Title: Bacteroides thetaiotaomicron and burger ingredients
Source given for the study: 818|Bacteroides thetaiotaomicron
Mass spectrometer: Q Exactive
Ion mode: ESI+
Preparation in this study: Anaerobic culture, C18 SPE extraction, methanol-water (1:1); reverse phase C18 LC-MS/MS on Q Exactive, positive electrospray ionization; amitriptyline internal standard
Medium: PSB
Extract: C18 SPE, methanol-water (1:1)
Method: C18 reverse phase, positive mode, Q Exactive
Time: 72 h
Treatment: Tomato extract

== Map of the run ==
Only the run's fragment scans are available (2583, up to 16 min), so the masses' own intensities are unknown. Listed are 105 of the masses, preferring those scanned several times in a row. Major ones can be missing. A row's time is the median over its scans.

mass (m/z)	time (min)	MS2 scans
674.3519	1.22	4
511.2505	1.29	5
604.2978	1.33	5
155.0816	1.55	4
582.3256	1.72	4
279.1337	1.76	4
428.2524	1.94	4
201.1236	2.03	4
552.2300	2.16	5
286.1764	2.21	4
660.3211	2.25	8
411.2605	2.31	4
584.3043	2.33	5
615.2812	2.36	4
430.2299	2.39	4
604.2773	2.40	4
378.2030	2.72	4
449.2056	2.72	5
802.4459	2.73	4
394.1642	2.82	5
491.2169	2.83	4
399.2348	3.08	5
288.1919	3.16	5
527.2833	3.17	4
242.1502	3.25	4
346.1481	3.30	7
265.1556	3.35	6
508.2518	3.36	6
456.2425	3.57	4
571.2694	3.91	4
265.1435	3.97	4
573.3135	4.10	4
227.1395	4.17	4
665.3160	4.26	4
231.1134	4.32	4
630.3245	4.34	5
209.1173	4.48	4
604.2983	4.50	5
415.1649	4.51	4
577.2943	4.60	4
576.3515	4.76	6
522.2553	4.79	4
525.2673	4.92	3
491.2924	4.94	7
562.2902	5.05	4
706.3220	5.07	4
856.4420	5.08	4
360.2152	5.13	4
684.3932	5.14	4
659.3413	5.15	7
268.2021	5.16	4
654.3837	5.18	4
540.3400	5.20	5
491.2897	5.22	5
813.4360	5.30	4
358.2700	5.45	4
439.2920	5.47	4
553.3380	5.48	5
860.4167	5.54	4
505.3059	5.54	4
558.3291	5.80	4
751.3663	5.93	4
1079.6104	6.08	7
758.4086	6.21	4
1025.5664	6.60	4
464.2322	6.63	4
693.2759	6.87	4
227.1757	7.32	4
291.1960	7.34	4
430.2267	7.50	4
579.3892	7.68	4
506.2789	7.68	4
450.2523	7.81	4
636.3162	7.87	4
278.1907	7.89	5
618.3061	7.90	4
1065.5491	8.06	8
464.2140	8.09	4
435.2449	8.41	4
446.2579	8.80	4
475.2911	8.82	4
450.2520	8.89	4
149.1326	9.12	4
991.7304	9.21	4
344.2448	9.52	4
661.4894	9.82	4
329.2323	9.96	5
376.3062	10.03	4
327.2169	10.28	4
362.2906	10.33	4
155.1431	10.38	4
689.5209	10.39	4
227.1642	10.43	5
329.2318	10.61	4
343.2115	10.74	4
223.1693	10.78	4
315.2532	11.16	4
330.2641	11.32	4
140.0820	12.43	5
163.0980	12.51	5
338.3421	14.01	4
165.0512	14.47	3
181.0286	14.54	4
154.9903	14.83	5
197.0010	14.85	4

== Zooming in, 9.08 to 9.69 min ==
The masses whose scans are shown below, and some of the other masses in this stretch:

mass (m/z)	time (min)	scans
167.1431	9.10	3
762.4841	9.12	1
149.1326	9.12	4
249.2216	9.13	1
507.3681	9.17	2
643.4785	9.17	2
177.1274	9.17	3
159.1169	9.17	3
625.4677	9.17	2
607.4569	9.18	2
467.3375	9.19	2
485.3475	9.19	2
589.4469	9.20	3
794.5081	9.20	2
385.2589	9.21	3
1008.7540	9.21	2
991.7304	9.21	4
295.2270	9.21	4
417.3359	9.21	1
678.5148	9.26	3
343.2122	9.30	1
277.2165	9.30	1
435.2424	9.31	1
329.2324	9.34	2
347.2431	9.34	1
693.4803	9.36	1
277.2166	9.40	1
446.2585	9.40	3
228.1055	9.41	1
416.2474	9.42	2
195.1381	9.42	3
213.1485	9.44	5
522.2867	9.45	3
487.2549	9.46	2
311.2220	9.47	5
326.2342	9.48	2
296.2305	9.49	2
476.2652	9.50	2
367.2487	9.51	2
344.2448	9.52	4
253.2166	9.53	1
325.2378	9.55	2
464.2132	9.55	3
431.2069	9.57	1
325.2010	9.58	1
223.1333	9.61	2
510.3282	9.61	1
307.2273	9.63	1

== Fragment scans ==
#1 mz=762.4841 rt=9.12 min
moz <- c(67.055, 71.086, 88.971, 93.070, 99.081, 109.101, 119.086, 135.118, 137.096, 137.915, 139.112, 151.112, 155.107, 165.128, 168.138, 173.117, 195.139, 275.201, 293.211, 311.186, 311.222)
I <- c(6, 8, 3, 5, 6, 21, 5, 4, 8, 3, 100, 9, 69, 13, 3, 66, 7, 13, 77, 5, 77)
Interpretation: Fragments with one fitting formula: 173.117 C9H17O3+, 165.128 C11H17O+, 155.107 C9H15O2+, 151.112 C10H15O+, 139.112 C9H15O+, 137.096 C9H13O+, 109.101 C8H13+, 99.081 C6H11O+, 93.070 C7H9+, 71.086 C5H11+, 67.055 C5H7+. No confident formula. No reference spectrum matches.

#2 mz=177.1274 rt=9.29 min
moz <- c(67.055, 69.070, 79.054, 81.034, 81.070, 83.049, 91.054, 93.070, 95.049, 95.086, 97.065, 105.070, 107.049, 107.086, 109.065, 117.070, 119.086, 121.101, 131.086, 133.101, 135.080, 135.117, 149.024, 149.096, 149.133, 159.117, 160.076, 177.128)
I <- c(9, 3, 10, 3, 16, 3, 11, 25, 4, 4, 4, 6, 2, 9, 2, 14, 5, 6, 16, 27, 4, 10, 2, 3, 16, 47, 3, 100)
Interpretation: Ion formula C12H17O+; adduct and structure open.
Peaks: 67.055: C5H7+ | 69.070: C5H9+ | 79.054: C6H7+ (loss of C6H10O) | 81.034: C5H5O+ (loss of C7H12) | 81.070: C6H9+ (loss of C6H8O) | 83.049: C5H7O+ (loss of C7H10) | 91.054: C7H7+ (loss of C5H10O) | 93.070: C7H9+ (loss of C5H8O) | 95.049: C6H7O+ (loss of C6H10) | 95.086: C7H11+ (loss of C5H6O) | 97.065: C6H9O+ (loss of C6H8) | 105.070: C8H9+ (loss of C4H8O) | 107.049: C7H7O+ (loss of C5H10) | 107.086: C8H11+ (loss of C4H6O) | 109.065: C7H9O+ (loss of C5H8) | 117.070: C9H9+ (loss of C3H8O) | 119.086: C9H11+ (loss of C3H6O) | 121.101: C9H13+ (loss of C3H4O) | 131.086: C10H11+ (loss of C2H6O) | 133.101: C10H13+ (loss of C2H4O) | 135.080: C9H11O+ (loss of C3H6) | 135.117: C10H15+ (loss of C2H2O) | 149.096: C10H13O+ (loss of C2H4) | 149.133: C11H17+ (loss of CO) | 159.117: C12H15+ (loss of H2O) | 177.128: precursor

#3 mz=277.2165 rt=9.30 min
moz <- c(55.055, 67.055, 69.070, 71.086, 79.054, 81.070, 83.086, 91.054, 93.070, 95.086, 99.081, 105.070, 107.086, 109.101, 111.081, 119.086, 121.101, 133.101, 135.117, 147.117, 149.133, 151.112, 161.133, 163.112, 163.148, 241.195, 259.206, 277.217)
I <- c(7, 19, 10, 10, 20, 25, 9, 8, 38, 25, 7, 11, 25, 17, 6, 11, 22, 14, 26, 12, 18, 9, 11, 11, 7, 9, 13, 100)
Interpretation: Ion formula C18H29O2+; adduct and structure open.
Peaks: 55.055: C4H7+ | 67.055: C5H7+ | 69.070: C5H9+ | 71.086: C5H11+ | 79.054: C6H7+ | 81.070: C6H9+ | 83.086: C6H11+ | 91.054: C7H7+ | 93.070: C7H9+ | 95.086: C7H11+ | 99.081: C6H11O+ | 105.070: C8H9+ | 107.086: C8H11+ | 109.101: C8H13+ | 111.081: C7H11O+ | 119.086: C9H11+ | 121.101: C9H13+ | 133.101: C10H13+ | 135.117: C10H15+ | 147.117: C11H15+ | 149.133: C11H17+ | 151.112: C10H15O+ | 161.133: C12H17+ | 163.112: C11H15O+ | 163.148: C12H19+ | 241.195: C18H25+ (loss of 2 H2O) | 259.206: C18H27O+ (loss of H2O) | 277.217: precursor

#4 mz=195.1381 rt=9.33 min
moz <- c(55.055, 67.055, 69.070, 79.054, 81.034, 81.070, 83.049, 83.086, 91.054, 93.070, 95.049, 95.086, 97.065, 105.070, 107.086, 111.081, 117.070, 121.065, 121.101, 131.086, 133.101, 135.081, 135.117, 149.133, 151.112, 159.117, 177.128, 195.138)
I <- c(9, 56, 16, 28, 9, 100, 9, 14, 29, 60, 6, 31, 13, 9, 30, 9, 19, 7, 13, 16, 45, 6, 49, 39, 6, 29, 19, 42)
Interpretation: Ion formula C12H19O2+; adduct and structure open.
Peaks: 55.055: C4H7+ | 67.055: C5H7+ | 69.070: C5H9+ | 79.054: C6H7+ | 81.034: C5H5O+ | 81.070: C6H9+ | 83.049: C5H7O+ | 83.086: C6H11+ | 91.054: C7H7+ | 93.070: C7H9+ | 95.049: C6H7O+ | 95.086: C7H11+ | 97.065: C6H9O+ (loss of C6H10O) | 105.070: C8H9+ (loss of C4H10O2) | 107.086: C8H11+ (loss of C4H8O2) | 111.081: C7H11O+ (loss of C5H8O) | 117.070: C9H9+ | 121.065: C8H9O+ (loss of C4H10O) | 121.101: C9H13+ (loss of C3H6O2) | 131.086: C10H11+ | 133.101: C10H13+ (loss of C2H6O2) | 135.081: C9H11O+ (loss of C3H8O) | 135.117: C10H15+ (loss of C2H4O2) | 149.133: C11H17+ (loss of CH2O2) | 151.112: C10H15O+ (loss of C2H4O) | 159.117: C12H15+ (loss of 2 H2O) | 177.128: C12H17O+ (loss of H2O) | 195.138: precursor

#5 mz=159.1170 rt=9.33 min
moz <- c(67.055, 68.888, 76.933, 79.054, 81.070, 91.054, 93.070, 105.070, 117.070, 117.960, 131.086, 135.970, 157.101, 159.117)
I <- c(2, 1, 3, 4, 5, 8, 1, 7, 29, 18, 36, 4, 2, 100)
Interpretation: Ion formula C12H15+; adduct and structure open.
Peaks: 67.055: C5H7+ (loss of C7H8) | 79.054: C6H7+ (loss of C6H8) | 81.070: C6H9+ (loss of C6H6) | 91.054: C7H7+ (loss of C5H8) | 105.070: C8H9+ (loss of C4H6) | 117.070: C9H9+ (loss of C3H6) | 131.086: C10H11+ (loss of C2H4) | 159.117: precursor

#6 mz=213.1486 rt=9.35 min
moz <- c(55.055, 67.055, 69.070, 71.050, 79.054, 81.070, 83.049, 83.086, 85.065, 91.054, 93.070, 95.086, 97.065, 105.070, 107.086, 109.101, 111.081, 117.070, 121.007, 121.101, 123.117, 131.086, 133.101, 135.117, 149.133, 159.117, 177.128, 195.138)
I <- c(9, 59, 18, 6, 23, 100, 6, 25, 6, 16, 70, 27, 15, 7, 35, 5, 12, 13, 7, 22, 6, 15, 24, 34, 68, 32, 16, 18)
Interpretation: Ion formula C12H21O3+; adduct and structure open.
Peaks: 55.055: C4H7+ | 67.055: C5H7+ | 69.070: C5H9+ | 71.050: C4H7O+ | 79.054: C6H7+ | 81.070: C6H9+ | 83.049: C5H7O+ | 83.086: C6H11+ | 85.065: C5H9O+ | 91.054: C7H7+ | 93.070: C7H9+ | 95.086: C7H11+ | 97.065: C6H9O+ | 105.070: C8H9+ | 107.086: C8H11+ | 109.101: C8H13+ | 111.081: C7H11O+ | 117.070: C9H9+ | 121.101: C9H13+ (loss of C3H8O3) | 123.117: C9H15+ (loss of C3H6O3) | 131.086: C10H11+ | 133.101: C10H13+ | 135.117: C10H15+ (loss of C2H6O3) | 149.133: C11H17+ (loss of CH2O2 + H2O) | 159.117: C12H15+ (loss of 3 H2O) | 177.128: C12H17O+ (loss of 2 H2O) | 195.138: C12H19O2+ (loss of H2O)

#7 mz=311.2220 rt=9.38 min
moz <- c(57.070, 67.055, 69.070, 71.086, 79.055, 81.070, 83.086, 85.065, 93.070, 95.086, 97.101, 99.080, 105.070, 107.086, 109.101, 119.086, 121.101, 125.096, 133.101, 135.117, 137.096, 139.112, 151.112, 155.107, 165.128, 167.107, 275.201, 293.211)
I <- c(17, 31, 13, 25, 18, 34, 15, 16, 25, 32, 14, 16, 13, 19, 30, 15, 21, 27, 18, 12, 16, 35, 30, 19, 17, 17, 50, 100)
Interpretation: Ion formula C18H31O4+; adduct and structure open.
Peaks: 57.070: C4H9+ | 67.055: C5H7+ | 69.070: C5H9+ | 71.086: C5H11+ | 79.055: C6H7+ | 81.070: C6H9+ | 83.086: C6H11+ | 85.065: C5H9O+ | 93.070: C7H9+ | 95.086: C7H11+ | 97.101: C7H13+ | 99.080: C6H11O+ | 105.070: C8H9+ | 107.086: C8H11+ | 109.101: C8H13+ | 119.086: C9H11+ | 121.101: C9H13+ | 125.096: C8H13O+ | 133.101: C10H13+ | 135.117: C10H15+ | 137.096: C9H13O+ | 139.112: C9H15O+ | 151.112: C10H15O+ | 155.107: C9H15O2+ | 165.128: C11H17O+ | 167.107: C10H15O2+ | 275.201: C18H27O2+ (loss of 2 H2O) | 293.211: C18H29O3+ (loss of H2O)

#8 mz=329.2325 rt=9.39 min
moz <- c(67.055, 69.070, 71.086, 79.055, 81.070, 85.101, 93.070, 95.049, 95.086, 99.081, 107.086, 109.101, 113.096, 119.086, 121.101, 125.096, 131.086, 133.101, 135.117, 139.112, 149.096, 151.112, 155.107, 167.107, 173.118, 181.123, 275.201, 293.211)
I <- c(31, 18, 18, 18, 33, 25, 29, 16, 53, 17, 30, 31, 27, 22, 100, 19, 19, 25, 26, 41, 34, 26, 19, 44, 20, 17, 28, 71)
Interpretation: Ion formula C18H33O5+; adduct and structure open.
Peaks: 67.055: C5H7+ | 69.070: C5H9+ | 71.086: C5H11+ | 79.055: C6H7+ | 81.070: C6H9+ | 85.101: C6H13+ | 93.070: C7H9+ | 95.049: C6H7O+ | 95.086: C7H11+ | 99.081: C6H11O+ | 107.086: C8H11+ | 109.101: C8H13+ | 113.096: C7H13O+ | 119.086: C9H11+ | 121.101: C9H13+ | 125.096: C8H13O+ | 131.086: C10H11+ | 133.101: C10H13+ | 135.117: C10H15+ | 139.112: C9H15O+ | 149.096: C10H13O+ | 151.112: C10H15O+ | 155.107: C9H15O2+ | 167.107: C10H15O2+ | 173.118: C9H17O3+ | 181.123: C11H17O2+ | 275.201: C18H27O2+ (loss of 3 H2O) | 293.211: C18H29O3+ (loss of 2 H2O)

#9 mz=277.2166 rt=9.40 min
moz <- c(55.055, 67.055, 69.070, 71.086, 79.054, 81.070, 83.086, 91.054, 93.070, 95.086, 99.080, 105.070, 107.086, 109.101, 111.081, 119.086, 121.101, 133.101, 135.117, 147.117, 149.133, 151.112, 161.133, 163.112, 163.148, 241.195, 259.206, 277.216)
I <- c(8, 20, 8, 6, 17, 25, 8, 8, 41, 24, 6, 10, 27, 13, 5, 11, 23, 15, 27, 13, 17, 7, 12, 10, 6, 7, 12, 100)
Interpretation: Ion formula C18H29O2+; adduct and structure open. Possibly formed in the source.
Peaks: 55.055: C4H7+ | 67.055: C5H7+ | 69.070: C5H9+ | 71.086: C5H11+ | 79.054: C6H7+ | 81.070: C6H9+ | 83.086: C6H11+ | 91.054: C7H7+ | 93.070: C7H9+ | 95.086: C7H11+ | 99.080: C6H11O+ | 105.070: C8H9+ | 107.086: C8H11+ | 109.101: C8H13+ | 111.081: C7H11O+ | 119.086: C9H11+ | 121.101: C9H13+ | 133.101: C10H13+ | 135.117: C10H15+ | 147.117: C11H15+ | 149.133: C11H17+ | 151.112: C10H15O+ | 161.133: C12H17+ | 163.112: C11H15O+ | 163.148: C12H19+ | 241.195: C18H25+ (loss of 2 H2O) | 259.206: C18H27O+ (loss of H2O) | 277.216: precursor

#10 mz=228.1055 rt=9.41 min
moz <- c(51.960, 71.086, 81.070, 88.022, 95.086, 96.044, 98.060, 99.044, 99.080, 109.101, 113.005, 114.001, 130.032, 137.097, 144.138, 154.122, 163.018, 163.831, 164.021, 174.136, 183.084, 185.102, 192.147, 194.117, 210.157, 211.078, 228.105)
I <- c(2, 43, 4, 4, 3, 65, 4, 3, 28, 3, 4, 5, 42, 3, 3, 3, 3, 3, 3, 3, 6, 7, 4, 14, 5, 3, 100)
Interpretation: Ion formula C11H18NO2S+; adduct and structure open.
Peaks: 71.086: C5H11+ | 81.070: C6H9+ | 88.022: C3H6NS+ | 95.086: C7H11+ | 96.044: C5H6NO+ | 98.060: C5H8NO+ | 99.044: C5H7O2+ | 99.080: C6H11O+ | 109.101: C8H13+ | 113.005: C5H5OS+ | 114.001: C4H4NOS+ | 130.032: C5H8NOS+ (loss of C6H10O) | 137.097: C9H13O+ (loss of C2H5NOS) | 183.084: C10H15OS+ (loss of CH3NO) | 194.117: C11H16NO2+ (loss of H2S) | 211.078: C11H15O2S+ (loss of NH3) | 228.105: precursor

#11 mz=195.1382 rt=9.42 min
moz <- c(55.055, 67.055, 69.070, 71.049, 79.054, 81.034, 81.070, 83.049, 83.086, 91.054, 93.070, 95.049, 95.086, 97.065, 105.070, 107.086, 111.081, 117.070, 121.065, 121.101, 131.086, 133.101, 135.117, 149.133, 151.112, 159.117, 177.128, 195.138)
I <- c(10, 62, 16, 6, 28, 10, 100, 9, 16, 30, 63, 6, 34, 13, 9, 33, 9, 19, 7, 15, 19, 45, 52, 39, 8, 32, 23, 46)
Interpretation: Ion formula C12H19O2+; adduct and structure open.
Peaks: 55.055: C4H7+ | 67.055: C5H7+ | 69.070: C5H9+ | 71.049: C4H7O+ | 79.054: C6H7+ | 81.034: C5H5O+ | 81.070: C6H9+ | 83.049: C5H7O+ | 83.086: C6H11+ | 91.054: C7H7+ | 93.070: C7H9+ | 95.049: C6H7O+ | 95.086: C7H11+ | 97.065: C6H9O+ (loss of C6H10O) | 105.070: C8H9+ (loss of C4H10O2) | 107.086: C8H11+ (loss of C4H8O2) | 111.081: C7H11O+ (loss of C5H8O) | 117.070: C9H9+ | 121.065: C8H9O+ (loss of C4H10O) | 121.101: C9H13+ (loss of C3H6O2) | 131.086: C10H11+ | 133.101: C10H13+ (loss of C2H6O2) | 135.117: C10H15+ (loss of C2H4O2) | 149.133: C11H17+ (loss of CH2O2) | 151.112: C10H15O+ (loss of C2H4O) | 159.117: C12H15+ (loss of 2 H2O) | 177.128: C12H17O+ (loss of H2O) | 195.138: precursor

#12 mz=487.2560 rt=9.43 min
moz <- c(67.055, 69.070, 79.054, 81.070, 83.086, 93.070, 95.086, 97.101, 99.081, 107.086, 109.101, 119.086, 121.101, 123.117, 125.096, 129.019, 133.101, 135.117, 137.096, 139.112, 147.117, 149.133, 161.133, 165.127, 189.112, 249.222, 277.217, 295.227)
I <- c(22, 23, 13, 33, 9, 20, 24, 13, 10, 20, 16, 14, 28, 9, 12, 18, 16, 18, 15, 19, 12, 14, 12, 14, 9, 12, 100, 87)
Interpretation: Ion formula C24H39O10+; adduct and structure open.
Peaks: 67.055: C5H7+ | 69.070: C5H9+ | 79.054: C6H7+ | 81.070: C6H9+ | 83.086: C6H11+ | 93.070: C7H9+ | 95.086: C7H11+ | 97.101: C7H13+ | 99.081: C6H11O+ | 107.086: C8H11+ | 109.101: C8H13+ | 119.086: C9H11+ | 121.101: C9H13+ | 123.117: C9H15+ | 125.096: C8H13O+ | 129.019: C5H5O4+ | 133.101: C10H13+ | 135.117: C10H15+ | 137.096: C9H13O+ | 139.112: C9H15O+ | 147.117: C11H15+ | 149.133: C11H17+ | 161.133: C12H17+ | 165.127: C11H17O+ | 189.112: C9H17O4+ | 249.222: C17H29O+ | 277.217: C18H29O2+ | 295.227: C18H31O3+

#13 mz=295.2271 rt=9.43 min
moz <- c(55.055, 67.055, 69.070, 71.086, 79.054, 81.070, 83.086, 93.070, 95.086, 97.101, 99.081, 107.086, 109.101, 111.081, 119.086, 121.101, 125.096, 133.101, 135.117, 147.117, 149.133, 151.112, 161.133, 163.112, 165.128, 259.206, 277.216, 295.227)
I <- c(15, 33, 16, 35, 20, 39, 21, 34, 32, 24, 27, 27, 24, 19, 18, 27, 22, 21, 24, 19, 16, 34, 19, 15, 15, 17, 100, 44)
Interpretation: Ion formula C18H31O3+; adduct and structure open.
Peaks: 55.055: C4H7+ | 67.055: C5H7+ | 69.070: C5H9+ | 71.086: C5H11+ | 79.054: C6H7+ | 81.070: C6H9+ | 83.086: C6H11+ | 93.070: C7H9+ | 95.086: C7H11+ | 97.101: C7H13+ | 99.081: C6H11O+ | 107.086: C8H11+ | 109.101: C8H13+ | 111.081: C7H11O+ | 119.086: C9H11+ | 121.101: C9H13+ | 125.096: C8H13O+ | 133.101: C10H13+ | 135.117: C10H15+ | 147.117: C11H15+ | 149.133: C11H17+ | 151.112: C10H15O+ | 161.133: C12H17+ | 163.112: C11H15O+ | 165.128: C11H17O+ | 259.206: C18H27O+ (loss of 2 H2O) | 277.216: C18H29O2+ (loss of H2O) | 295.227: precursor

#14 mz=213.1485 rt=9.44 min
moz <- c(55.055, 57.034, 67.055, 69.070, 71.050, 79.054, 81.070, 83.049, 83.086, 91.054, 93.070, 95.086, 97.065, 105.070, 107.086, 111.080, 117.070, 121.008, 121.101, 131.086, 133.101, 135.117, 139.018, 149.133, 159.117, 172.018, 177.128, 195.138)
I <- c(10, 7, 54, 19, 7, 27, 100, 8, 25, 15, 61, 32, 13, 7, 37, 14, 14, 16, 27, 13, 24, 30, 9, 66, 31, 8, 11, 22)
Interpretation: Ion formula C12H21O3+; adduct and structure open.
Peaks: 55.055: C4H7+ | 57.034: C3H5O+ | 67.055: C5H7+ | 69.070: C5H9+ | 71.050: C4H7O+ | 79.054: C6H7+ | 81.070: C6H9+ | 83.049: C5H7O+ | 83.086: C6H11+ | 91.054: C7H7+ | 93.070: C7H9+ | 95.086: C7H11+ | 97.065: C6H9O+ | 105.070: C8H9+ | 107.086: C8H11+ | 111.080: C7H11O+ | 117.070: C9H9+ | 121.101: C9H13+ (loss of C3H8O3) | 131.086: C10H11+ | 133.101: C10H13+ | 135.117: C10H15+ (loss of C2H6O3) | 149.133: C11H17+ (loss of CH2O2 + H2O) | 159.117: C12H15+ (loss of 3 H2O) | 177.128: C12H17O+ (loss of 2 H2O) | 195.138: C12H19O2+ (loss of H2O)

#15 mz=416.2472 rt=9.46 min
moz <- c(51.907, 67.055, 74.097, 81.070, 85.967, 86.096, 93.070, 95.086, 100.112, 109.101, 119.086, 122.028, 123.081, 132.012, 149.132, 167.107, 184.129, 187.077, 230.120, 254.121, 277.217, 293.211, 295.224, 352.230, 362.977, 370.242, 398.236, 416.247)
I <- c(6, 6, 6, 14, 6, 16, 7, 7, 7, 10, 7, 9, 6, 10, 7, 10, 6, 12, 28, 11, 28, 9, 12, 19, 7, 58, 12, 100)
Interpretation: Ion C21H38NO5S+, likely [M+H]+ of C21H37NO5S; structure open.
Peaks: 67.055: C5H7+ | 74.097: C4H12N+ | 81.070: C6H9+ | 86.096: C5H12N+ | 93.070: C7H9+ | 95.086: C7H11+ | 100.112: C6H14N+ | 109.101: C8H13+ | 119.086: C9H11+ | 122.028: C3H8NO2S+ | 123.081: C8H11O+ | 132.012: C4H6NO2S+ | 149.132: C11H17+ | 167.107: C10H15O2+ | 230.120: C11H20NO2S+ | 254.121: C13H20NO2S+ | 277.217: C18H29O2+ | 293.211: C18H29O3+ | 352.230: C20H34NO2S+ (loss of CH2O2 + H2O) | 370.242: C20H36NO3S+ (loss of CH2O2) | 398.236: C21H36NO4S+ (loss of H2O) | 416.247: precursor

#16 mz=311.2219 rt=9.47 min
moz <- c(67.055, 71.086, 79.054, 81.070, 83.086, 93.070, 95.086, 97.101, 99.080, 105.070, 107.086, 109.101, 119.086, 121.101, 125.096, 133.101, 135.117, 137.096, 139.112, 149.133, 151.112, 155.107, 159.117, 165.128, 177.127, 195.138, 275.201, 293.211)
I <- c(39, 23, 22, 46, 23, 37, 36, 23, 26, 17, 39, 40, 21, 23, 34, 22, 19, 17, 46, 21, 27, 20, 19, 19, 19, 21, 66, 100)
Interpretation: Ion formula C18H31O4+; adduct and structure open.
Peaks: 67.055: C5H7+ | 71.086: C5H11+ | 79.054: C6H7+ | 81.070: C6H9+ | 83.086: C6H11+ | 93.070: C7H9+ | 95.086: C7H11+ | 97.101: C7H13+ | 99.080: C6H11O+ | 105.070: C8H9+ | 107.086: C8H11+ | 109.101: C8H13+ | 119.086: C9H11+ | 121.101: C9H13+ | 125.096: C8H13O+ | 133.101: C10H13+ | 135.117: C10H15+ | 137.096: C9H13O+ | 139.112: C9H15O+ | 149.133: C11H17+ | 151.112: C10H15O+ | 155.107: C9H15O2+ | 159.117: C12H15+ | 165.128: C11H17O+ | 177.127: C12H17O+ | 195.138: C12H19O2+ | 275.201: C18H27O2+ (loss of 2 H2O) | 293.211: C18H29O3+ (loss of H2O)

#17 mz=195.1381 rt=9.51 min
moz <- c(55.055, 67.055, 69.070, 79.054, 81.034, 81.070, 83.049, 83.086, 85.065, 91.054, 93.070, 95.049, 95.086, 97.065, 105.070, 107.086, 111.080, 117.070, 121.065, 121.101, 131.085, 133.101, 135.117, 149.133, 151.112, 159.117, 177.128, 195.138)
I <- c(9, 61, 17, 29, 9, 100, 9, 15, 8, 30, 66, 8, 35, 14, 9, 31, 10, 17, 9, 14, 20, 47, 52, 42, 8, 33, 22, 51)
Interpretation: Ion formula C12H19O2+; adduct and structure open.
Peaks: 55.055: C4H7+ | 67.055: C5H7+ | 69.070: C5H9+ | 79.054: C6H7+ | 81.034: C5H5O+ | 81.070: C6H9+ | 83.049: C5H7O+ | 83.086: C6H11+ | 85.065: C5H9O+ | 91.054: C7H7+ | 93.070: C7H9+ | 95.049: C6H7O+ | 95.086: C7H11+ | 97.065: C6H9O+ (loss of C6H10O) | 105.070: C8H9+ (loss of C4H10O2) | 107.086: C8H11+ (loss of C4H8O2) | 111.080: C7H11O+ (loss of C5H8O) | 117.070: C9H9+ | 121.065: C8H9O+ (loss of C4H10O) | 121.101: C9H13+ (loss of C3H6O2) | 131.085: C10H11+ | 133.101: C10H13+ (loss of C2H6O2) | 135.117: C10H15+ (loss of C2H4O2) | 149.133: C11H17+ (loss of CH2O2) | 151.112: C10H15O+ (loss of C2H4O) | 159.117: C12H15+ (loss of 2 H2O) | 177.128: C12H17O+ (loss of H2O) | 195.138: precursor

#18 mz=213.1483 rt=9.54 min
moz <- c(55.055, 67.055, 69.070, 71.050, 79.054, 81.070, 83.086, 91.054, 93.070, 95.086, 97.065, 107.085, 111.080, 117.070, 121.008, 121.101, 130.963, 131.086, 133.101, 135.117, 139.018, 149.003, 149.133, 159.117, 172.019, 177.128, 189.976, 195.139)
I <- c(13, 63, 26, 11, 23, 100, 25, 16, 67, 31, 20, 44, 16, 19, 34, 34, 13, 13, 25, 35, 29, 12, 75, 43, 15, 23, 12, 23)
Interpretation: Ion formula C12H21O3+; adduct and structure open.
Peaks: 55.055: C4H7+ | 67.055: C5H7+ | 69.070: C5H9+ | 71.050: C4H7O+ | 79.054: C6H7+ | 81.070: C6H9+ | 83.086: C6H11+ | 91.054: C7H7+ | 93.070: C7H9+ | 95.086: C7H11+ | 97.065: C6H9O+ | 107.085: C8H11+ | 111.080: C7H11O+ | 117.070: C9H9+ | 121.101: C9H13+ (loss of C3H8O3) | 131.086: C10H11+ | 133.101: C10H13+ | 135.117: C10H15+ (loss of C2H6O3) | 149.133: C11H17+ (loss of CH2O2 + H2O) | 159.117: C12H15+ (loss of 3 H2O) | 177.128: C12H17O+ (loss of 2 H2O) | 195.139: C12H19O2+ (loss of H2O)

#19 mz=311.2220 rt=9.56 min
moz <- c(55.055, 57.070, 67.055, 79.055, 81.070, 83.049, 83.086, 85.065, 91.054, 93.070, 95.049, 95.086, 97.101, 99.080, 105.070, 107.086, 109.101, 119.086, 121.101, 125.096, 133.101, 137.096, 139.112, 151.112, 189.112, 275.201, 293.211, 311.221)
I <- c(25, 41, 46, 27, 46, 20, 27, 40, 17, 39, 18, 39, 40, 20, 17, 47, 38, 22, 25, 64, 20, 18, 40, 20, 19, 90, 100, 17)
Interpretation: Ion formula C18H31O4+; adduct and structure open.
Peaks: 55.055: C4H7+ | 57.070: C4H9+ | 67.055: C5H7+ | 79.055: C6H7+ | 81.070: C6H9+ | 83.049: C5H7O+ | 83.086: C6H11+ | 85.065: C5H9O+ | 91.054: C7H7+ | 93.070: C7H9+ | 95.049: C6H7O+ | 95.086: C7H11+ | 97.101: C7H13+ | 99.080: C6H11O+ | 105.070: C8H9+ | 107.086: C8H11+ | 109.101: C8H13+ | 119.086: C9H11+ | 121.101: C9H13+ | 125.096: C8H13O+ | 133.101: C10H13+ | 137.096: C9H13O+ | 139.112: C9H15O+ | 151.112: C10H15O+ | 189.112: C9H17O4+ | 275.201: C18H27O2+ (loss of 2 H2O) | 293.211: C18H29O3+ (loss of H2O) | 311.221: precursor

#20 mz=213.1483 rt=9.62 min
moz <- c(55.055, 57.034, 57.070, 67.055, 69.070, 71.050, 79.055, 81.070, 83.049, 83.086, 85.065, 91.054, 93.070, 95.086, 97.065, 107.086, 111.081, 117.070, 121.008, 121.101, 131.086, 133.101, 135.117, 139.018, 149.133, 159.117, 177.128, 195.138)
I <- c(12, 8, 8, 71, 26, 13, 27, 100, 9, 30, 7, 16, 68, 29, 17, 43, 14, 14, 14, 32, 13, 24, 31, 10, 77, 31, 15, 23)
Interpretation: Ion formula C12H21O3+; adduct and structure open.
Peaks: 55.055: C4H7+ | 57.034: C3H5O+ | 57.070: C4H9+ | 67.055: C5H7+ | 69.070: C5H9+ | 71.050: C4H7O+ | 79.055: C6H7+ | 81.070: C6H9+ | 83.049: C5H7O+ | 83.086: C6H11+ | 85.065: C5H9O+ | 91.054: C7H7+ | 93.070: C7H9+ | 95.086: C7H11+ | 97.065: C6H9O+ | 107.086: C8H11+ | 111.081: C7H11O+ | 117.070: C9H9+ | 121.101: C9H13+ (loss of C3H8O3) | 131.086: C10H11+ | 133.101: C10H13+ | 135.117: C10H15+ (loss of C2H6O3) | 149.133: C11H17+ (loss of CH2O2 + H2O) | 159.117: C12H15+ (loss of 3 H2O) | 177.128: C12H17O+ (loss of 2 H2O) | 195.138: C12H19O2+ (loss of H2O)

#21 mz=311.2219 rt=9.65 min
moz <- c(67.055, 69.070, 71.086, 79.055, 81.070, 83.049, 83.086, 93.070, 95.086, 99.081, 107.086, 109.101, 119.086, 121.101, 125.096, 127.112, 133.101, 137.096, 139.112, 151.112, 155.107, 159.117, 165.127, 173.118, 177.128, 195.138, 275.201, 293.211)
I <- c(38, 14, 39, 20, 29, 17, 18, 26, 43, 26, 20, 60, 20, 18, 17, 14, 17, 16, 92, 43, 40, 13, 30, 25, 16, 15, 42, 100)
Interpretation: Ion formula C18H31O4+; adduct and structure open.
Peaks: 67.055: C5H7+ | 69.070: C5H9+ | 71.086: C5H11+ | 79.055: C6H7+ | 81.070: C6H9+ | 83.049: C5H7O+ | 83.086: C6H11+ | 93.070: C7H9+ | 95.086: C7H11+ | 99.081: C6H11O+ | 107.086: C8H11+ | 109.101: C8H13+ | 119.086: C9H11+ | 121.101: C9H13+ | 125.096: C8H13O+ | 127.112: C8H15O+ | 133.101: C10H13+ | 137.096: C9H13O+ | 139.112: C9H15O+ | 151.112: C10H15O+ | 155.107: C9H15O2+ | 159.117: C12H15+ | 165.127: C11H17O+ | 173.118: C9H17O3+ | 177.128: C12H17O+ | 195.138: C12H19O2+ | 275.201: C18H27O2+ (loss of 2 H2O) | 293.211: C18H29O3+ (loss of H2O)

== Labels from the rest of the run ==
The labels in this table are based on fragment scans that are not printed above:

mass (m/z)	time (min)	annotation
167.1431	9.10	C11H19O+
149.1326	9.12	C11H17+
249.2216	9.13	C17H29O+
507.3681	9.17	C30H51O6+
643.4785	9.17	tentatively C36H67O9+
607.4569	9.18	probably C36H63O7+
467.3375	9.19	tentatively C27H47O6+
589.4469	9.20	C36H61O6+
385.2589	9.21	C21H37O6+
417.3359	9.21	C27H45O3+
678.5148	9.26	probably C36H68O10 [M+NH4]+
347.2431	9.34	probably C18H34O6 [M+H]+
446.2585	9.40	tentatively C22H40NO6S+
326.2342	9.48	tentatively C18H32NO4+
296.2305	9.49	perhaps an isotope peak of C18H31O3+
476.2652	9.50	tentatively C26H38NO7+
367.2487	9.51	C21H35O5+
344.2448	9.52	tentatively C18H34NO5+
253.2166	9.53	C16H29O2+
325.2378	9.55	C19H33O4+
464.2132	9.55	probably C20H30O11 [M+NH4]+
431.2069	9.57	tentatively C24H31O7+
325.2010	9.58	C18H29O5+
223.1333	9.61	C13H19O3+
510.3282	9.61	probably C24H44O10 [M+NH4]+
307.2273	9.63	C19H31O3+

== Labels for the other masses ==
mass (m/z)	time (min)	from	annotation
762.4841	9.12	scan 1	unknown
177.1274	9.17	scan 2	C12H17O+
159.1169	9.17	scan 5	C12H15+
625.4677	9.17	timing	probably [M+H-2H2O]+ of the molecule that gives 678.5148 (C36H68O10)
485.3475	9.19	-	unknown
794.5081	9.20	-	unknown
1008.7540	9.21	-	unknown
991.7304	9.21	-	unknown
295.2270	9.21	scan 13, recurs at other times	C18H31O3+ (perhaps background, or a peak's tail)
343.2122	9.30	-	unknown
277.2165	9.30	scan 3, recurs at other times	C18H29O2+ (perhaps background, or a peak's tail)
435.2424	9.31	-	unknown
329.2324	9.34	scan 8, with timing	probably [M+H-H2O]+ of the molecule that gives 347.2431 (C18H34O6)
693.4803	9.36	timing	probably [2M+H]+ of the molecule that gives 347.2431 (C18H34O6)
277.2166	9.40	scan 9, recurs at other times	C18H29O2+ (perhaps background, or a peak's tail)
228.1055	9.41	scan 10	C11H18NO2S+
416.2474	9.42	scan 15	probably C21H37NO5S [M+H]+
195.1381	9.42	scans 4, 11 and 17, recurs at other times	C12H19O2+ (perhaps background, or a peak's tail)
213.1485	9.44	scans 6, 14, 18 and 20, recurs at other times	C12H21O3+ (perhaps background, or a peak's tail)
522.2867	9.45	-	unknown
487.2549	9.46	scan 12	C24H39O10+
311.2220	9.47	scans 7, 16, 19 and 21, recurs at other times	C18H31O4+ (perhaps background, or a peak's tail)

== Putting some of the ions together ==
- At 9.26 min, 2 masses probably come from one molecule, C36H68O10: 678.5148 [M+NH4]+ and 625.4677 [M+H-2H2O]+.
- At 9.34 min, 3 masses probably come from one molecule, C18H34O6: 347.2431 [M+H]+, 329.2324 [M+H-H2O]+ and 693.4803 [2M+H]+.